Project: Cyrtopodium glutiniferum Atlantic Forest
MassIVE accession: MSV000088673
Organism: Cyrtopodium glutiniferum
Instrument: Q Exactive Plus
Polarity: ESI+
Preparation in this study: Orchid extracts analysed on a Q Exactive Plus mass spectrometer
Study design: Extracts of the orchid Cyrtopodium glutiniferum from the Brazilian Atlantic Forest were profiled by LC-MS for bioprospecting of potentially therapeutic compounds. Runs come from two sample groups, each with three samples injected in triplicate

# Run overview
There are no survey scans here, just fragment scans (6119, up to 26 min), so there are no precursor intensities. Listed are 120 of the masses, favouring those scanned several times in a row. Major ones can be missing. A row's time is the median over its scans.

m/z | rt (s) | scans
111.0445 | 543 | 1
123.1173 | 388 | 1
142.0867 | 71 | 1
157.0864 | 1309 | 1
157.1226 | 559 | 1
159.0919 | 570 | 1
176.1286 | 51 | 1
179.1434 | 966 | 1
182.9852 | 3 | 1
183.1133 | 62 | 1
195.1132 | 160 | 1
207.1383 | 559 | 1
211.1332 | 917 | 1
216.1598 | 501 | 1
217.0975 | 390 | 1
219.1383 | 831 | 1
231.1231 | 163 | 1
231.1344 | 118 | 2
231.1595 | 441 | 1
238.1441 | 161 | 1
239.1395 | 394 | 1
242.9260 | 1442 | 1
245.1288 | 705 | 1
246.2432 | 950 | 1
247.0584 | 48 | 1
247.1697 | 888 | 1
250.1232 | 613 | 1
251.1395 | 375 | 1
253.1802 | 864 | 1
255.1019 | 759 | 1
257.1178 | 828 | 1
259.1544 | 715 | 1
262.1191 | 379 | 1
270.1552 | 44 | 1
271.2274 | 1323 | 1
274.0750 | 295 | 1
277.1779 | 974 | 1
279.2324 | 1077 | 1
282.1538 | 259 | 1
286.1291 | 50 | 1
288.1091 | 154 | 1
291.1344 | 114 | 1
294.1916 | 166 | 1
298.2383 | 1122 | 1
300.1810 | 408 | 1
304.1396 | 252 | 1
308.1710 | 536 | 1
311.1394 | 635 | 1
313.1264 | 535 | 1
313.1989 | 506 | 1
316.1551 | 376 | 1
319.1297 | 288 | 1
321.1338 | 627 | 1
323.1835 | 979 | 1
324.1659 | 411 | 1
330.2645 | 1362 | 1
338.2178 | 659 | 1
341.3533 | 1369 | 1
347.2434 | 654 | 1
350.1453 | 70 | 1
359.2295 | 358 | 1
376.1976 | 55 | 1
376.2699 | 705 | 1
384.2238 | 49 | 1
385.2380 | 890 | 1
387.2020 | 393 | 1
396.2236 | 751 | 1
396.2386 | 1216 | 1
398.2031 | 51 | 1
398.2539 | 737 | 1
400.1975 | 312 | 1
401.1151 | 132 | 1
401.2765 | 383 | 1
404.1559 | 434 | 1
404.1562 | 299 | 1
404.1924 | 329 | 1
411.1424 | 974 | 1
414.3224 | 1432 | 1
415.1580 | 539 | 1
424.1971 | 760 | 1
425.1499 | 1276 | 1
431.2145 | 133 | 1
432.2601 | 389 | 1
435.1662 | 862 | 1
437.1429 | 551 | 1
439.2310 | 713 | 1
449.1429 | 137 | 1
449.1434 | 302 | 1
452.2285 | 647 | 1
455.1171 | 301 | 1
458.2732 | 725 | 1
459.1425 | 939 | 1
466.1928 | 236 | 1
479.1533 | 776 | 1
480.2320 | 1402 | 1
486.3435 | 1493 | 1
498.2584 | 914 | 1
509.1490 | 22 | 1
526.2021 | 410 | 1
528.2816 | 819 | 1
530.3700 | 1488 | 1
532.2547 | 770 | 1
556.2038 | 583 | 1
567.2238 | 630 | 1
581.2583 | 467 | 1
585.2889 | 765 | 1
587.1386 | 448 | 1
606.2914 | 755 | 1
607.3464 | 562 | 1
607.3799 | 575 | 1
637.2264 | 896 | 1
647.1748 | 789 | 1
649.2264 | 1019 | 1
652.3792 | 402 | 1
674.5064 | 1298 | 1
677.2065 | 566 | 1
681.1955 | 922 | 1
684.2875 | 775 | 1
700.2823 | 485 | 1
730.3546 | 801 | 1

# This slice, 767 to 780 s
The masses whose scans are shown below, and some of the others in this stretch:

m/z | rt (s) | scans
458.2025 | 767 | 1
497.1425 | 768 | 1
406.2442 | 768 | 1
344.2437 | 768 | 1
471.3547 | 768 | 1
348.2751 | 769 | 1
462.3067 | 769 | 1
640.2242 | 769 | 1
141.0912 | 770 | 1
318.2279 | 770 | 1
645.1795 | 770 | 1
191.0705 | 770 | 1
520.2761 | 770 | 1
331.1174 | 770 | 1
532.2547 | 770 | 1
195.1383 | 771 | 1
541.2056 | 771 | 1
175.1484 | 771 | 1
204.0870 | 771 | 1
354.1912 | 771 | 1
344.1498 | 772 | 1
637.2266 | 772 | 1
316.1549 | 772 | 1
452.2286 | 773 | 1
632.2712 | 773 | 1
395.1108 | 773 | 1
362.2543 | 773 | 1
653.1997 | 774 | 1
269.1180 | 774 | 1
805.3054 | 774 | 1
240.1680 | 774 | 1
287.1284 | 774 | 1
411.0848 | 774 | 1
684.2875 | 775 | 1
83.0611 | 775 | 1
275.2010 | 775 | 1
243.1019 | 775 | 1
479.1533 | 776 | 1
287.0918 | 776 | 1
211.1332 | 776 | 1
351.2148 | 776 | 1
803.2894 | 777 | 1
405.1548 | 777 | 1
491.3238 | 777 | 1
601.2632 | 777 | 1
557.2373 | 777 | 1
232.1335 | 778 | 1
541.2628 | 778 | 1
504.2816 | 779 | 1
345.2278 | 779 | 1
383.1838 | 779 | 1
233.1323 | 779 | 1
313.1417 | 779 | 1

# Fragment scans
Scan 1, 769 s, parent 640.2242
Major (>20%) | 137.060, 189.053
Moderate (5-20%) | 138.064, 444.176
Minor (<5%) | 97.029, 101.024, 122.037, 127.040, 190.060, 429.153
C29H38NO15+; most likely C29H34O15 as [M+NH4]+. No structure assigned. Another ion of the same compound would help confirm this.
Annotated peaks:
  137.060 C8H9O2+

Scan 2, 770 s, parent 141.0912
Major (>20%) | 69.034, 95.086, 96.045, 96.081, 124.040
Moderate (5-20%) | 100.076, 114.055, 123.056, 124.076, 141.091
The ion is C8H13O2+.

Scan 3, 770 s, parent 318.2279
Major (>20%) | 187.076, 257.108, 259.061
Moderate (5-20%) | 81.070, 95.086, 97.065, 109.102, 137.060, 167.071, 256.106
Tentative composition C16H32NO5+. Another ion of the same compound would help confirm this. Some main peaks are unassigned, so the spectrum may be mixed.

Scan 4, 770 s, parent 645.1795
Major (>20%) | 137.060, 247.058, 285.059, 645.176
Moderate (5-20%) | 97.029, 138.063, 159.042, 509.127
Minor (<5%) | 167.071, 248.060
Appears at about the same time as scan 1, and the two masses fit one molecule, C29H34O15, as [M+NH4]+ there and [M+Na]+ here. Going by this scan only: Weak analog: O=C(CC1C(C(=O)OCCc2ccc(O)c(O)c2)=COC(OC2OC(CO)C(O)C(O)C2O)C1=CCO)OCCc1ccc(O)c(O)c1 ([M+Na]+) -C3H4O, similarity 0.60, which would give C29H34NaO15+. By mass alone: 97.029 C5H5O2+.

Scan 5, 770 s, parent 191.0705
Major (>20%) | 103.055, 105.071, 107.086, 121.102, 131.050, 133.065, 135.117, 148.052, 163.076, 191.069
Losses from the precursor: CO to 163.076, C2H4O2 to 131.050, C3H2O3 to 105.071. By mass alone: 107.086 C8H11+, 105.071 C8H9+, 103.055 C8H7+.

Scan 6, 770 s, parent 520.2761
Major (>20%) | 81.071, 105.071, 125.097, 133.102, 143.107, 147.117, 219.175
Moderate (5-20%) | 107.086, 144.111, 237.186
C24H42NO11+; most likely C24H38O11 as [M+NH4]+. No structure assigned.
Annotated peaks:
  81.071 C6H9+
  105.071 C8H9+
  107.086 C8H11+
  125.097 C8H13O+
  133.102 C10H13+
  143.107 C8H15O2+
  147.117 C11H15+
  219.175 C15H23O+
  237.186 C15H25O2+

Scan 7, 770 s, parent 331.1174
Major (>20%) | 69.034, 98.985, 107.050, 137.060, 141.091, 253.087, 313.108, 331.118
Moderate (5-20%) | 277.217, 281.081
Losses from the precursor: H2O to 313.108. By mass alone: 141.091 C8H13O2+, 107.050 C7H7O+.

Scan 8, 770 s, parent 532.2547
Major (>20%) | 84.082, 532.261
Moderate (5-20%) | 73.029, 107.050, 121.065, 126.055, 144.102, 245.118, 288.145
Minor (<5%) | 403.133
Ranked ion formulas (unconfirmed): C28H38NO9+ 0.64. Assuming C28H38NO9+: assigned product ions: 245.118 C15H17O3+, 121.065 C8H9O+, 107.050 C7H7O+, 73.029 C3H5O2+.

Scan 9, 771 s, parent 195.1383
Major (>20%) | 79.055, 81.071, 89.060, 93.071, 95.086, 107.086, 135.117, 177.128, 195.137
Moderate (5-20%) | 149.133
The ion is C12H19O2+.
Annotated peaks:
  79.055 C6H7+
  81.071 C6H9+
  93.071 C7H9+
  95.086 C7H11+
  107.086 C8H11+ (loss of C4H8O2)
  135.117 C10H15+ (loss of C2H4O2)
  149.133 C11H17+ (loss of CH2O2)
  177.128 C12H17O+ (loss of H2O)
  195.137 precursor

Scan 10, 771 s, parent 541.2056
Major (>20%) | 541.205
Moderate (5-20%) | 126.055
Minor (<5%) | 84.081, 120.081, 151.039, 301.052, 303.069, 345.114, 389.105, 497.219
Elutes with scan 6, and the two masses fit one molecule, C24H38O11, as [M+NH4]+ there and [M+K]+ here. Without that clue: Losses from the precursor: CO2 to 497.219. By mass alone: 126.055 C6H8NO2+, 120.081 C8H10N+, 84.081 C5H10N+. Possible markers: 120.081 (phenylalanine immonium), 84.081 (lysine or pipecolate immonium).

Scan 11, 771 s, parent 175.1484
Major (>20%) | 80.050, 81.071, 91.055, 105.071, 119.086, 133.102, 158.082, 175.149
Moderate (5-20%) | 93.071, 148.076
Losses from the precursor: C3H6 to 133.102, C4H8 to 119.086. By mass alone: 133.102 C10H13+, 119.086 C9H11+, 105.071 C8H9+, 93.071 C7H9+, 91.055 C7H7+, 81.071 C6H9+. Possible markers: 91.055 (benzyl or tropylium).

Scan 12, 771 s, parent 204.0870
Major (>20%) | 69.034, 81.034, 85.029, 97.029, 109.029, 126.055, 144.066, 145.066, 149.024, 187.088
Tentative composition C8H14NO5+.
Annotated peaks:
  69.034 C4H5O+
  81.034 C5H5O+
  85.029 C4H5O2+
  97.029 C5H5O2+
  109.029 C6H5O2+
  126.055 C6H8NO2+ (loss of C2H6O3)
  144.066 C6H10NO3+ (loss of C2H4O2)
Chance of each structure for C8H15NO6 [M+H-H2O]+:
  N-Acetyl-glucopyranosylamine, CC(=O)NC1OC(CO)C(O)C(O)C1O, p=0.18
  not listed, p=0.82

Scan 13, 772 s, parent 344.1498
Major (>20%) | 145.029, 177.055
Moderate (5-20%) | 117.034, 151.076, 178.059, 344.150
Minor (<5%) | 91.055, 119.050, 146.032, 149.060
n-feruloyl-3-methoxytyramine, C19H21NO5, [M+H]+, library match (level 2). SMILES c1cc(CCN=C(O)C=Cc2ccc(O)c(OC)c2)cc(OC)c1O.
Annotated peaks:
  117.034 C8H5O+
  119.050 C8H7O+
  145.029 C9H5O2+
  149.060 C9H9O2+
  151.076 C9H11O2+
  177.055 C10H9O3+
  344.150 precursor

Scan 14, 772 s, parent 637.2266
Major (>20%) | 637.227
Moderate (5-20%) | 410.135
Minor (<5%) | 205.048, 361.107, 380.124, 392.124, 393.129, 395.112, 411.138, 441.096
C32H38NaO12+; most likely C32H38O12 as [M+Na]+. No structure assigned.
Annotated peaks:
  205.048 C9H10NaO4+
  361.107 C20H18NaO5+
  380.124 C20H21NaO6+•
  392.124 C21H21NaO6+•
  395.112 C20H20NaO7+
  410.135 C21H23NaO7+•
  637.227 precursor
Chance of each structure for C32H38O12 [M+Na]+:
  COc1cc(C(O)C(CO)Oc2c(OC)cc(C3Oc4c(OC)cc(C=CCO)cc4C3CO)cc2OC)cc(OC)c1O (in silico), p=0.19
  not listed, p=0.81

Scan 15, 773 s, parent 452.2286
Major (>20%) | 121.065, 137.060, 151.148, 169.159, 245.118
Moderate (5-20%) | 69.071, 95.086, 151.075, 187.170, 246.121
C23H34NO8+; most likely C23H30O8 as [M+NH4]+. No structure assigned.
Annotated peaks:
  69.071 C5H9+
  95.086 C7H11+
  121.065 C8H9O+
  137.060 C8H9O2+
  151.075 C9H11O2+
  151.148 C11H19+
  169.159 C11H21O+
  187.170 C11H23O2+
  245.118 C15H17O3+

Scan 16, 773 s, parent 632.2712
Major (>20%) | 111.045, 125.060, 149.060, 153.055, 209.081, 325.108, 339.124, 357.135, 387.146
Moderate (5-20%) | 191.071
Comes out with scan 14, and the two masses fit one molecule, C32H38O12, as [M+Na]+ there and [M+NH4]+ here. So this ion is probably C32H42NO12+.
Annotated peaks:
  111.045 C6H7O2+
  125.060 C7H9O2+
  149.060 C9H9O2+
  153.055 C8H9O3+
  191.071 C11H11O3+
  209.081 C11H13O4+
  325.108 C19H17O5+
  339.124 C20H19O5+
  357.135 C20H21O6+
  387.146 C21H23O7+
Chance of each structure for C32H38O12 [M+NH4]+:
  buddlenol C, COc1cc(C(O)C(CO)Oc2c(OC)cc(C3OCC4C(c5cc(OC)c(O)c(OC)c5)OCC34)cc2OC)ccc1O, p=0.10
  not listed, p=0.90

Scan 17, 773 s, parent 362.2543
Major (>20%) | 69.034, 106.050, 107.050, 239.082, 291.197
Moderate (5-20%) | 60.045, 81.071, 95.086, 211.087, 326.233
Tentative composition C18H36NO6+.
Annotated peaks:
  60.045 C2H6NO+
  69.034 C4H5O+
  81.071 C6H9+
  95.086 C7H11+
  106.050 C3H8NO3+
  107.050 C7H7O+
  291.197 C18H27O3+

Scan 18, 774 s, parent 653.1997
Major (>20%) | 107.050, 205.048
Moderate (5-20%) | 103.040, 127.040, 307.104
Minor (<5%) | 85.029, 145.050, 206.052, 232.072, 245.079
Appears at about the same time as scan 14, and the two masses fit one molecule, C32H38O12, as [M+Na]+ there and [M+K]+ here. The ion is then C32H38KO12+.
Annotated peaks:
  85.029 C4H5O2+
  103.040 C4H7O3+
  107.050 C7H7O+
  127.040 C6H7O3+
  145.050 C6H9O4+
  205.048 C6H14KO5+
  245.079 C9H18KO5+
  307.104 C12H19O9+

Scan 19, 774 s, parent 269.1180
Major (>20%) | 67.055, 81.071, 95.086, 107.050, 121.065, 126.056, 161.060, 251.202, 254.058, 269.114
C17H17O3+; most likely C17H16O3 as [M+H]+. No structure assigned.
Annotated peaks:
  67.055 C5H7+
  81.071 C6H9+
  95.086 C7H11+
  107.050 C7H7O+
  121.065 C8H9O+
  161.060 C10H9O2+

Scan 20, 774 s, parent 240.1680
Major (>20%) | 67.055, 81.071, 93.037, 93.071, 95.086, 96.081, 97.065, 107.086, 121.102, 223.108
The ion is C14H23O3+. What was isolated is the M+1 isotope of that ion.

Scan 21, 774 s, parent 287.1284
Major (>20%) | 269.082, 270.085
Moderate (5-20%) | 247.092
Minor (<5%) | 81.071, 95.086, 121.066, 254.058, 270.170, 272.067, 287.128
The ion is C17H19O4+. Another ion of the same compound would help confirm this. Some main peaks are unassigned, so the spectrum may be mixed.

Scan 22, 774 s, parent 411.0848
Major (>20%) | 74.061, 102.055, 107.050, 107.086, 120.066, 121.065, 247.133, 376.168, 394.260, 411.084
By mass alone: 121.065 C8H9O+, 120.066 C4H10NO3+, 107.086 C8H11+, 107.050 C7H7O+, 102.055 C4H8NO2+, 74.061 C3H8NO+.

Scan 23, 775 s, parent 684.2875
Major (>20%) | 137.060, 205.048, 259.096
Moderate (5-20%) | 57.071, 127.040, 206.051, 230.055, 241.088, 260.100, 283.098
Tentative composition C32H46NO15+.

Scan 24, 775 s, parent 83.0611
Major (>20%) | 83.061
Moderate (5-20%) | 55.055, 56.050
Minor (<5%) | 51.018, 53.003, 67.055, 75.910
Tentative composition C4H7N2+.

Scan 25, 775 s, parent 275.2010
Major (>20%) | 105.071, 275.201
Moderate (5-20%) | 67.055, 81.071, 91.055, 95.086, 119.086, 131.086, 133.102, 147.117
The ion is C18H27O2+.
Annotated peaks:
  67.055 C5H7+
  81.071 C6H9+
  91.055 C7H7+
  95.086 C7H11+
  105.071 C8H9+
  119.086 C9H11+
  131.086 C10H11+
  133.102 C10H13+
  147.117 C11H15+
  275.201 precursor

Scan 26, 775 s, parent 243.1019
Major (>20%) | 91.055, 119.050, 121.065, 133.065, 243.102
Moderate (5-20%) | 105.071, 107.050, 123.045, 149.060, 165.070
The ion is C15H15O3+.
Annotated peaks:
  91.055 C7H7+
  105.071 C8H9+
  107.050 C7H7O+
  119.050 C8H7O+
  121.065 C8H9O+
  123.045 C7H7O2+
  133.065 C9H9O+
  149.060 C9H9O2+ (loss of C6H6O)
  165.070 C13H9+ (loss of C2H6O3)
  243.102 precursor

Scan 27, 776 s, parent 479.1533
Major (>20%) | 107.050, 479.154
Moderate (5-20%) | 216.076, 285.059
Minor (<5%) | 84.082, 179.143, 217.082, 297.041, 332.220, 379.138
C21H28NaO11+; most likely C21H28O11 as [M+Na]+. No structure assigned.
Annotated peaks:
  107.050 C7H7O+
  216.076 C11H13NaO3+•
  285.059 C10H14NaO8+
  479.154 precursor

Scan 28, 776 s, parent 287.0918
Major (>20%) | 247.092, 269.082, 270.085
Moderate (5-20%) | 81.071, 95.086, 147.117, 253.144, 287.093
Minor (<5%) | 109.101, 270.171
C16H15O5+; most likely C16H14O5 as [M+H]+. No structure assigned.
Annotated peaks:
  81.071 C6H9+
  269.082 C16H13O4+ (loss of H2O)
  287.093 precursor

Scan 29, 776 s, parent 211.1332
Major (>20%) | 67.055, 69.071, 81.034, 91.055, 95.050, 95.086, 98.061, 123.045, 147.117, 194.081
Losses from the precursor: CH2O2 + H2O to 147.117. By mass alone: 147.117 C11H15+, 123.045 C7H7O2+, 95.086 C7H11+, 95.050 C6H7O+, 91.055 C7H7+, 81.034 C5H5O+, 67.055 C5H7+. Possible markers: 91.055 (benzyl or tropylium).

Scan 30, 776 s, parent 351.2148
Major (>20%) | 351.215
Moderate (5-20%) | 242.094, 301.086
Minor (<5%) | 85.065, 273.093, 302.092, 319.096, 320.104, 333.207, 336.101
Tentative composition C18H32NaO5+. Another ion of the same compound would help confirm this.

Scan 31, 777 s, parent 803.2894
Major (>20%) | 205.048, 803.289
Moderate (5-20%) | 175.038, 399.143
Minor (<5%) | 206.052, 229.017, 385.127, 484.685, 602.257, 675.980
C41H48NaO15+; most likely C41H48O15 as [M+Na]+. No structure assigned. This scan alone may not settle the call.
Annotated peaks:
  175.038 C8H8NaO3+
  205.048 C9H10NaO4+
  385.127 C19H22NaO7+
  399.143 C20H24NaO7+
  803.289 precursor
Chance of each structure for C41H48O15 [M+Na]+:
  COc1cc(C(O)C(CO)Oc2ccc(C(O)C(CO)Oc3c(OC)cc(C4Oc5c(OC)cc(C=CCO)cc5C4CO)cc3OC)cc2OC)ccc1O (in silico), p=0.17
  not listed, p=0.83

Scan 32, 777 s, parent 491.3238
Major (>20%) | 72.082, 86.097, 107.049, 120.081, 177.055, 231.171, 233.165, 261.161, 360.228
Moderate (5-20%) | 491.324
C26H43N4O5+; most likely C26H42N4O5 as [M+H]+. No structure assigned. Class: Polypeptides.
Annotated peaks:
  72.082 C4H10N+
  86.097 C5H12N+
  107.049 C7H7O+
  120.081 C8H10N+
  177.055 C10H9O3+
  231.171 C11H23N2O3+
  233.165 C14H21N2O+
  261.161 C15H21N2O2+
  491.324 precursor

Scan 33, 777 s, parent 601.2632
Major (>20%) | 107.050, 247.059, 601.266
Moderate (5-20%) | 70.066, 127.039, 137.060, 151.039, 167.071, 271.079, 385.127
Tentative composition C30H42NaO11+.
Annotated peaks:
  107.050 C7H7O+
  127.039 C6H7O3+
  137.060 C8H9O2+
  151.039 C8H7O3+
  167.071 C9H11O3+
  247.059 C11H12NaO5+
  385.127 C19H22NaO7+
  601.266 precursor

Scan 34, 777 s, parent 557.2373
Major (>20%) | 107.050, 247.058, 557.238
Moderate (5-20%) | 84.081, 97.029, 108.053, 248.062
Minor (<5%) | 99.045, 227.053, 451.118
By mass alone: 107.050 C7H7O+, 97.029 C5H5O2+, 84.081 C5H10N+.

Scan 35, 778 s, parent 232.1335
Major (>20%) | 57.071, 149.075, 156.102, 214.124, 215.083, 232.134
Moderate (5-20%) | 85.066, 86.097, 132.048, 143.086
The ion is C14H18NO2+.
Annotated peaks:
  57.071 C4H9+
  85.066 C5H9O+
  86.097 C5H12N+
  143.086 C11H11+ (loss of C3H7NO2)
  156.102 C8H14NO2+ (loss of C6H4)
  214.124 C14H16NO+ (loss of H2O)
  232.134 precursor

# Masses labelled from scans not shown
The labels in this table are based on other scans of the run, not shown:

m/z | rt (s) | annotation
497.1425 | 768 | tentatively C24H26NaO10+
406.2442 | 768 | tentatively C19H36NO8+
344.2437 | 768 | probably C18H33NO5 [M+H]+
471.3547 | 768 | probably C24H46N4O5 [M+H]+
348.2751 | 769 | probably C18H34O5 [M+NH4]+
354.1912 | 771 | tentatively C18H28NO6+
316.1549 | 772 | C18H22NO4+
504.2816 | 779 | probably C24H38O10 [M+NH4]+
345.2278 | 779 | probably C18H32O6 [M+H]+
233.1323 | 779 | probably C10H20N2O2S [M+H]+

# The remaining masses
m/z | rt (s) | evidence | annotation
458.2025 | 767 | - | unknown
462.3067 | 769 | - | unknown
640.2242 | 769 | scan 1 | probably C29H34O15 [M+NH4]+
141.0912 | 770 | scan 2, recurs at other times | probably C8H13O2+ (perhaps background, or a peak's tail)
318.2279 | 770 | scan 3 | tentatively C16H32NO5+ (the spectrum may be mixed)
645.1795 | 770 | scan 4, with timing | probably [M+Na]+ of the molecule that gives 640.2242 (C29H34O15)
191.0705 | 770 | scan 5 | unknown
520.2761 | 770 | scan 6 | probably C24H38O11 [M+NH4]+
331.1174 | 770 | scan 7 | unknown
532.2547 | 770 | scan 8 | unknown
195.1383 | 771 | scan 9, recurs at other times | C12H19O2+ (perhaps background, or a peak's tail)
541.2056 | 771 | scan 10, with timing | probably [M+K]+ of the molecule that gives 520.2761 (C24H38O11)
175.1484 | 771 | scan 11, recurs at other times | unknown (perhaps background, or a peak's tail)
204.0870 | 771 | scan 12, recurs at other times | tentatively C8H14NO5+ (perhaps background, or a peak's tail)
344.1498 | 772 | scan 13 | putatively n-feruloyl-3-methoxytyramine, C19H21NO5 [M+H]+
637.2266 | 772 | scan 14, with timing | probably [M+Na]+ of the molecule that gives 632.2712 (C32H38O12)
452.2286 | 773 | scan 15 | probably C23H30O8 [M+NH4]+
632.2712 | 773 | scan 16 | probably C32H38O12 [M+NH4]+
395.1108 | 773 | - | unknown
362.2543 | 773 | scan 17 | tentatively C18H36NO6+
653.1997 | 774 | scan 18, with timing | probably [M+K]+ of the molecule that gives 632.2712 (C32H38O12)
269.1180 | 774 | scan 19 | probably C17H16O3 [M+H]+
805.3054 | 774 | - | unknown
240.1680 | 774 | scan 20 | perhaps an isotope peak of C14H23O3+
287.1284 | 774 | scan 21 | probably C17H19O4+ (the spectrum may be mixed)
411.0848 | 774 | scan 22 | unknown
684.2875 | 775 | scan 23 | tentatively C32H46NO15+
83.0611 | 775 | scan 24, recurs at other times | tentatively C4H7N2+ (perhaps background, or a peak's tail)
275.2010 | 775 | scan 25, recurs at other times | C18H27O2+ (perhaps background, or a peak's tail)
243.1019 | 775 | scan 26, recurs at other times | C15H15O3+ (perhaps background, or a peak's tail)
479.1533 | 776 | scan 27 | probably C21H28O11 [M+Na]+
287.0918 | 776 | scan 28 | probably C16H14O5 [M+H]+
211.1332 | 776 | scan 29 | unknown
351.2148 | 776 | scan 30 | tentatively C18H32NaO5+
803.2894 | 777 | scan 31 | probably C41H48O15 [M+Na]+
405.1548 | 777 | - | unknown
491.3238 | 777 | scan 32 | probably C26H42N4O5 [M+H]+
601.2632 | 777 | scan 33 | tentatively C30H42NaO11+
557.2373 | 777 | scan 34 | unknown
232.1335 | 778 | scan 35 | C14H18NO2+
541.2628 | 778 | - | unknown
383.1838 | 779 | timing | probably [M+K]+ of the molecule that gives 345.2278 (C18H32O6)
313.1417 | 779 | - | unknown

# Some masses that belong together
- At 769 s, 2 masses probably come from one molecule, C29H34O15: 640.2242 [M+NH4]+ and 645.1795 [M+Na]+.
- At 770 s, 2 masses probably come from one molecule, C24H38O11: 520.2761 [M+NH4]+ and 541.2056 [M+K]+.
- At 773 s, 3 masses probably come from one molecule, C32H38O12: 632.2712 [M+NH4]+, 637.2266 [M+Na]+ and 653.1997 [M+K]+.
- At 779 s, 2 masses probably come from one molecule, C18H32O6: 345.2278 [M+H]+ and 383.1838 [M+K]+.